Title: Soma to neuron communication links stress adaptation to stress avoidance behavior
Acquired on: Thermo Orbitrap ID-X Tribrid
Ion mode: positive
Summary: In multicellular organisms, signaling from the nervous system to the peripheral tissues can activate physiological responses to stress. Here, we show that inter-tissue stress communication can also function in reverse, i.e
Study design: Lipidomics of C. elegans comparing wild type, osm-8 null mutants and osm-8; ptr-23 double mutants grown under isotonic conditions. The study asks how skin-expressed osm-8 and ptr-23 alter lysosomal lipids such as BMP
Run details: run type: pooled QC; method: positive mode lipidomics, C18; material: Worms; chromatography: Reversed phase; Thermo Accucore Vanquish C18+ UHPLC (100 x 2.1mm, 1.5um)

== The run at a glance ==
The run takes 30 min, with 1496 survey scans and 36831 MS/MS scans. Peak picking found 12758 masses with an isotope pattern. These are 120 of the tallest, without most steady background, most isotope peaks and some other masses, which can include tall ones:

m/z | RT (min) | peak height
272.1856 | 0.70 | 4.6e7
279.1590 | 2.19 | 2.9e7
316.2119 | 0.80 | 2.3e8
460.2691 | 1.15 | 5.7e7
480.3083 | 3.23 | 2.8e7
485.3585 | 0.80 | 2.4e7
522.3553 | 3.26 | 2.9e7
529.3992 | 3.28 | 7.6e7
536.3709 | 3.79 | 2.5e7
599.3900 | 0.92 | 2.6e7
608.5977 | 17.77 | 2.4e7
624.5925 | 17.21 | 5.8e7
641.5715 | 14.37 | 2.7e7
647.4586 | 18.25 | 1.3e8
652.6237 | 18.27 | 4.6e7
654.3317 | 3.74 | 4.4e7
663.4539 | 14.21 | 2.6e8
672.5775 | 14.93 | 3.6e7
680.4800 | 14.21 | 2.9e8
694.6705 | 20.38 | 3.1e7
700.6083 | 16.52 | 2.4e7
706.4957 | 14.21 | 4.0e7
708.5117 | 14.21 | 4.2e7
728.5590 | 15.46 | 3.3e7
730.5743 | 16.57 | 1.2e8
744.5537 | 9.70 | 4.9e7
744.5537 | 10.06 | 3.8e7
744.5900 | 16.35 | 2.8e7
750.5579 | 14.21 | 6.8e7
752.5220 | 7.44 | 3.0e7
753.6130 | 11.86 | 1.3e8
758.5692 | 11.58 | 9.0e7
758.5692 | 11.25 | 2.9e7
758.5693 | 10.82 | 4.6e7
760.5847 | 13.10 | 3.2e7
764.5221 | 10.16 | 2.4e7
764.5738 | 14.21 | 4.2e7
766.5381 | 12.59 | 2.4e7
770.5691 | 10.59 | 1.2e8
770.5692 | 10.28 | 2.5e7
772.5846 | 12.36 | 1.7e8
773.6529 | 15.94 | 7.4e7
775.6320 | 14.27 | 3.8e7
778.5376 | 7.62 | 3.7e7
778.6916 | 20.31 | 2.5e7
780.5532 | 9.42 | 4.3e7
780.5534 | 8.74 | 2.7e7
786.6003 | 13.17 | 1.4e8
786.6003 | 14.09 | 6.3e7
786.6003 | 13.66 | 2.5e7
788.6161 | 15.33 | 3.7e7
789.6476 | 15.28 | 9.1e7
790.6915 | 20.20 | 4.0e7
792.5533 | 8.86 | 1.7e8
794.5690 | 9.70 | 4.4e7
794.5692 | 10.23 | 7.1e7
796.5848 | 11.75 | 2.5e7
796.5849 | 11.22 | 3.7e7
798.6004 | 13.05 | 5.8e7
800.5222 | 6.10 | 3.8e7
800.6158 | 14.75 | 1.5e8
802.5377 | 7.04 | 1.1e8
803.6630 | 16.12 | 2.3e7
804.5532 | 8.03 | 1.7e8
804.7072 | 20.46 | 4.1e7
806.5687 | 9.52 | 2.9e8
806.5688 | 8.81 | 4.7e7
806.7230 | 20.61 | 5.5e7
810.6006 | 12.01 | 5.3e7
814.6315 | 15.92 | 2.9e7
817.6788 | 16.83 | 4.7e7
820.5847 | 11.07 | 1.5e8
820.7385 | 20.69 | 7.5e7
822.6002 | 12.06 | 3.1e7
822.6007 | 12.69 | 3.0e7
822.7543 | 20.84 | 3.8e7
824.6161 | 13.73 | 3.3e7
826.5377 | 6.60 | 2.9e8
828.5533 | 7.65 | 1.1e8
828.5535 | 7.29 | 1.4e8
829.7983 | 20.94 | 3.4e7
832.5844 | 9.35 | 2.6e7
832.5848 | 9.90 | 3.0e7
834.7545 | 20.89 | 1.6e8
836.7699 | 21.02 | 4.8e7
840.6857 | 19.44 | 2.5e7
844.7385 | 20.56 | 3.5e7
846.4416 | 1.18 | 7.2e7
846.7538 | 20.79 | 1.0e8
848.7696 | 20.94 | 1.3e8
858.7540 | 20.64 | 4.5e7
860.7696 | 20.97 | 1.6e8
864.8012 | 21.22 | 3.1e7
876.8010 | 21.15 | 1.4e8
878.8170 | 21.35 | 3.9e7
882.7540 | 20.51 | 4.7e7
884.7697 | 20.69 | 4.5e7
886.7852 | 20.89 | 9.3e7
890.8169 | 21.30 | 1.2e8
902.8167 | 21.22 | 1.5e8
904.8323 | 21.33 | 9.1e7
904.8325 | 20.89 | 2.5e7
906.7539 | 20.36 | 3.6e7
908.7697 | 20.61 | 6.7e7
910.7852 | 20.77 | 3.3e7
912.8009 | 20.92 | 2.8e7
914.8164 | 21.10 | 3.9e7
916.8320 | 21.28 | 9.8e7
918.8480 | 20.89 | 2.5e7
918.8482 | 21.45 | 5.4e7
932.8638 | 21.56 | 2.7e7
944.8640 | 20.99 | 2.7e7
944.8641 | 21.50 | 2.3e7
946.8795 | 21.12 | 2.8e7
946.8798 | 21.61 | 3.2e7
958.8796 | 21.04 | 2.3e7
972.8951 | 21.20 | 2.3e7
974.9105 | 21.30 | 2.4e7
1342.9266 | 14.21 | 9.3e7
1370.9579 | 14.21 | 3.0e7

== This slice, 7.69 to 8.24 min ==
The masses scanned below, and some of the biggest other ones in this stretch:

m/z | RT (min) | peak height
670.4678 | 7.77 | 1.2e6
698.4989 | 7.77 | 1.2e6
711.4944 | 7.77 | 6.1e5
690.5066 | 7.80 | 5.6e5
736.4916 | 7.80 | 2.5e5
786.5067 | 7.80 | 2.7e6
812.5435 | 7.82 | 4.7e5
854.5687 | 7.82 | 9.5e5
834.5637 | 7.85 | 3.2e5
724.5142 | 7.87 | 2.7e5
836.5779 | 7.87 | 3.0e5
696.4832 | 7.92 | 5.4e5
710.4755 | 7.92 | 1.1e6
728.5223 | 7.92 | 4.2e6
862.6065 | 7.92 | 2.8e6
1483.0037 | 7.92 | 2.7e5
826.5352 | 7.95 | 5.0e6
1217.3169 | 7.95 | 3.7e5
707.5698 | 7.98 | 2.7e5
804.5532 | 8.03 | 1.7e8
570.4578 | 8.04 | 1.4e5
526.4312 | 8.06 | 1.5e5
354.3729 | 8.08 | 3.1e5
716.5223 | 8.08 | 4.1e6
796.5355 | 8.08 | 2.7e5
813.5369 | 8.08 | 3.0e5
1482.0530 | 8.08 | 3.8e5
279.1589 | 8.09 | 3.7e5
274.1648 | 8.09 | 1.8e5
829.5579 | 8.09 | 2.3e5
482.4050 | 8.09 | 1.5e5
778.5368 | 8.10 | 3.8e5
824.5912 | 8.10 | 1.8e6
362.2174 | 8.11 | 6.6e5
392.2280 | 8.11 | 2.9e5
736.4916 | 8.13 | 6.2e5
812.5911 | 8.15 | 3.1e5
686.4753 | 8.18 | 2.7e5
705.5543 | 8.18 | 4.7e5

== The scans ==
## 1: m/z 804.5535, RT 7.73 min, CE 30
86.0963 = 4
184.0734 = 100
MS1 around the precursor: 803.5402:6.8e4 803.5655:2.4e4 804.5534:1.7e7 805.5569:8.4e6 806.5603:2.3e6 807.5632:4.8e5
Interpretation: [M+H]+ of PC 38:7, C46H78NO8P. Confidence 1.00.
Annotated peaks:
184.0734: C5H15NO4P+

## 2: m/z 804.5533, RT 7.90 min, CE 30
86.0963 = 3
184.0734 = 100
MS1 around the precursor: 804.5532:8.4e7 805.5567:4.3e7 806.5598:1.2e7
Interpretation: [M+H]+ of PC 38:7, C46H78NO8P. Confidence 1.00.
Annotated peaks:
184.0734: C5H15NO4P+

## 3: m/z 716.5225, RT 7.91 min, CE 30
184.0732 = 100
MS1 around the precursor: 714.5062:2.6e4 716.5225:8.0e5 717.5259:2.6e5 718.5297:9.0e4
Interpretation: C39H75NO8P+; most likely C39H74NO8P as [M+H]+. No structure assigned. Confidence 0.97. Class: Glycerophospholipids.
Annotated peaks:
184.0732: C5H15NO4P+

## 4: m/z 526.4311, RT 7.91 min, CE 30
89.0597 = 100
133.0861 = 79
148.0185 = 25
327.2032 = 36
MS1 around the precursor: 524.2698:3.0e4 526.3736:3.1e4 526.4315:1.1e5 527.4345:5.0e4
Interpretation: C27H60NO8+; most likely C27H56O8 as [M+NH4]+. No structure assigned. A better scan would help confirm this. Confidence 0.83.
Possible structures for C27H56O8 [M+NH4]+ (probability):
CCCCCCCCCCCCCOCCOCCOCCOCCOCCOCCOCCO: 0.21
CCCCCCCCCCCC(C)OCCOCCOCCOCCOCCOCCOCCO (in silico): 0.05
not listed: 0.74

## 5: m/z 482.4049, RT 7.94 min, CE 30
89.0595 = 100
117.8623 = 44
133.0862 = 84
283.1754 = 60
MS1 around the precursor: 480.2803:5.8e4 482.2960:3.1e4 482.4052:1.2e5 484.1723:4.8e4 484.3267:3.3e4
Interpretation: C25H56NO7+; most likely C25H52O7 as [M+NH4]+. No structure assigned. Confidence 0.92. Class: Organooxygen compounds. A better scan would help confirm this.
Annotated peaks:
283.1754: C12H27O7+

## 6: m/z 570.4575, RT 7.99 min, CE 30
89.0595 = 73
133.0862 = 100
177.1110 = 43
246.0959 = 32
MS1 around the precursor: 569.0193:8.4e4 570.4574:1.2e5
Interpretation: C29H64NO9+; most likely C29H60O9 as [M+NH4]+. No structure assigned. Confidence 0.71.
Annotated peaks:
89.0595: C4H9O2+
133.0862: C6H13O3+
177.1110: C8H17O4+

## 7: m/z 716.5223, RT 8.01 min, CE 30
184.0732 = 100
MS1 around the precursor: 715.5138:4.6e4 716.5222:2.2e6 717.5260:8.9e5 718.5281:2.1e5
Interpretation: C39H75NO8P+; most likely C39H74NO8P as [M+H]+. No structure assigned. Confidence 0.97. Class: Glycerophospholipids.
Annotated peaks:
184.0732: C5H15NO4P+

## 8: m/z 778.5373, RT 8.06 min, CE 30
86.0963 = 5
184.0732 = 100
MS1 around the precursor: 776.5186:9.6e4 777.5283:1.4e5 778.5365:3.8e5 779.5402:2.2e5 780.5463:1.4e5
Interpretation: Fragments are those of a phosphatidylcholine. Mass fits PC 36:6, C44H76NO8P, as [M+H]+. Sum composition; the individual chains are not resolved.
Annotated peaks:
86.0963: C5H12N+
184.0732: C5H15NO4P+

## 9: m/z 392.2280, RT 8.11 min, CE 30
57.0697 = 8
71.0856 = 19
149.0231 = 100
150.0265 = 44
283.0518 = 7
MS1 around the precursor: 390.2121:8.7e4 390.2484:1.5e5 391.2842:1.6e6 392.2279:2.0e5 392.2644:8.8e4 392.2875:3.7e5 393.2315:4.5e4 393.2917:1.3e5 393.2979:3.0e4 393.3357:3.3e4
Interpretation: Best ion formula, uncertain: C18H34NO8+. This ion alone may not settle the call. Confidence 0.66. The spectrum may be mixed.
Annotated peaks:
57.0697: C4H9+
71.0856: C5H11+
149.0231: C8H5O3+

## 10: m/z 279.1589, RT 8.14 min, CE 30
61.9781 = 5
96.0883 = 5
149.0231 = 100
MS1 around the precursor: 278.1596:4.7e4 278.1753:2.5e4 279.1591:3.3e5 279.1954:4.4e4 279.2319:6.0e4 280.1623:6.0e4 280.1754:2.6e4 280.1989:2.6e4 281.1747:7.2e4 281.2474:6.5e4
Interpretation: Best ion formula, uncertain: C16H23O4+. Confidence 0.89. Class: Benzene and substituted derivatives.
Possible structures for C16H22O4 [M+H]+ (probability):
Diisobutyl phthalate, CC(C)COC(=O)c1ccccc1C(=O)OCC(C)C: 0.26
Dibutyl phthalate, CCCCOC(=O)c1ccccc1C(=O)OCCCC: 0.06
Octyl hydrogen phthalate, CCCCCCCCOC(=O)c1ccccc1C(=O)O: 0.04
not listed: 0.64
Annotated peaks:
149.0231: C8H5O3+

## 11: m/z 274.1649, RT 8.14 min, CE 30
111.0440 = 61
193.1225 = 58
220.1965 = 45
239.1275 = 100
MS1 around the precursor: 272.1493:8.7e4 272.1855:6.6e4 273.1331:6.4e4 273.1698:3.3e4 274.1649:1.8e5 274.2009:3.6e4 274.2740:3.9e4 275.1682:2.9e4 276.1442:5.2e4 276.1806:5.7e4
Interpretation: Best ion formula, uncertain: C13H24NO5+. Confidence 0.82.
Annotated peaks:
111.0440: C6H7O2+
193.1225: C12H17O2+
239.1275: C13H19O4+ loss of H2O + NH3

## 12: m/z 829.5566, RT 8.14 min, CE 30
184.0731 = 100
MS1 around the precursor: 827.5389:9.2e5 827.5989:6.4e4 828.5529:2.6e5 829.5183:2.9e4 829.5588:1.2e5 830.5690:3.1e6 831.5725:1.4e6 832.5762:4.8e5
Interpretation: Best ion formula, uncertain: C46H80NNaO8P+. Confidence 0.82. Class: Glycerophospholipids. The selected precursor is its M+1 isotope peak.

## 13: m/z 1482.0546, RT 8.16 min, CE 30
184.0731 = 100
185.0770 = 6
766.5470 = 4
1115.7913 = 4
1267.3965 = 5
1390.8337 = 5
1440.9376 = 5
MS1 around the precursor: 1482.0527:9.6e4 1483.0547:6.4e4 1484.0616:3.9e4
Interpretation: Best ion formula, uncertain: C80H152N2NaO16P2+. This ion alone may not settle the call. Confidence 0.57.

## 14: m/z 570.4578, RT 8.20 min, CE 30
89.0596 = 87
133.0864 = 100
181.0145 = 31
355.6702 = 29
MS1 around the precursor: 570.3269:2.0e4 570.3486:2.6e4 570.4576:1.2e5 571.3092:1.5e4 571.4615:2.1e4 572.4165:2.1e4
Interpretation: C29H64NO9+; most likely C29H60O9 as [M+NH4]+. No structure assigned. Confidence 0.86. Class: Organooxygen compounds. A better scan would help confirm this.
Possible structures for C29H60O9 [M+NH4]+ (probability):
CCCCCCCCCCCCCOCCOCCOCCOCCOCCOCCOCCOCCO: 0.29
CC(C)CCCCCCCCCCOCCOCCOCCOCCOCCOCCOCCOCCO: 0.04
CCCCCCCCCCCCOCC(C)OCCOCCOCCOCCOCCOCCOCCO: 0.03
not listed: 0.64
Annotated peaks:
89.0596: C4H9O2+
133.0864: C6H13O3+

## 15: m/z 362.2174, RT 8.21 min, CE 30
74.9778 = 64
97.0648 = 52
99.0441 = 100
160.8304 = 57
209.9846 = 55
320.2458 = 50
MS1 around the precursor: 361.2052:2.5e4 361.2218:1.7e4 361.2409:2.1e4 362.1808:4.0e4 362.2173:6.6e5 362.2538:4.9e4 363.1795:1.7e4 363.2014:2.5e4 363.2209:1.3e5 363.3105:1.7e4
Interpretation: The ion is C17H32NO7+. A better scan would help confirm this. Much of the strong signal is not assigned to this ion.

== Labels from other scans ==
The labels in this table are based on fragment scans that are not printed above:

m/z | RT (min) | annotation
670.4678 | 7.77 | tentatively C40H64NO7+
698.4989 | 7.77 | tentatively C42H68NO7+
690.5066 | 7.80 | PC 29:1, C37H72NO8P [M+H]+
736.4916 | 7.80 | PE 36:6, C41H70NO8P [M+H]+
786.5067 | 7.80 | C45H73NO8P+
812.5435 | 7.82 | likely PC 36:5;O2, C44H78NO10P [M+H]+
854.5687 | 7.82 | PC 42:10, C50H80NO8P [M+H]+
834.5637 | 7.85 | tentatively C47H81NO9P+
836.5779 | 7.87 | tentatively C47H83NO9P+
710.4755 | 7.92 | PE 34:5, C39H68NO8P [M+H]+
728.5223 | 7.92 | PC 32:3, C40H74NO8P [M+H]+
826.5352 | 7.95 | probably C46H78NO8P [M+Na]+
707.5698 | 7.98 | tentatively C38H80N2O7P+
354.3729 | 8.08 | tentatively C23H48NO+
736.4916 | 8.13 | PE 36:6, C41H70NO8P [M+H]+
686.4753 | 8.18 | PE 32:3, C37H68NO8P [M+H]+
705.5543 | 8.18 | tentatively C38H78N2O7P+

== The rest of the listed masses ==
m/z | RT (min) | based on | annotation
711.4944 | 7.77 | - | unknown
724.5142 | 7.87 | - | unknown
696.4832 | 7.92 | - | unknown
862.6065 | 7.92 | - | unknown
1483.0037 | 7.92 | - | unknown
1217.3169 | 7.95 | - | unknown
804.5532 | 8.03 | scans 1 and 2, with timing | probably [M+H]+ of the molecule that gives 826.5352 (C46H78NO8P)
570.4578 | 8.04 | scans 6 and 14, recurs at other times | probably C29H60O9 [M+NH4]+ (perhaps background, or a peak's tail)
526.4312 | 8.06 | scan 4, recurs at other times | probably C27H56O8 [M+NH4]+ (perhaps background, or a peak's tail)
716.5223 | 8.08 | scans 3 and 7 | probably C39H74NO8P [M+H]+
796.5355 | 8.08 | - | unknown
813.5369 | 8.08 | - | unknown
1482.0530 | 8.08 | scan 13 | tentatively C80H152N2NaO16P2+
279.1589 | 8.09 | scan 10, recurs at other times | tentatively C16H23O4+ (perhaps background, or a peak's tail)
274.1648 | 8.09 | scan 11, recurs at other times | tentatively C13H24NO5+ (perhaps background, or a peak's tail)
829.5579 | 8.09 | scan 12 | perhaps an isotope peak of C46H80NNaO8P+
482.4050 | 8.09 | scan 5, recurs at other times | probably C25H52O7 [M+NH4]+ (perhaps background, or a peak's tail)
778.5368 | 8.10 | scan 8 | PC 36:6, C44H76NO8P [M+H]+
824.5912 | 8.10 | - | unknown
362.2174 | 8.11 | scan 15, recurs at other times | probably C17H32NO7+ (the spectrum may be mixed) (perhaps background, or a peak's tail)
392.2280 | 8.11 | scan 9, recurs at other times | tentatively C18H34NO8+ (the spectrum may be mixed) (perhaps background, or a peak's tail)
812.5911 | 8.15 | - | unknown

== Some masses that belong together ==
- At 7.95 min, 2 masses probably come from one molecule, C46H78NO8P: 826.5352 [M+Na]+ and 804.5532 [M+H]+.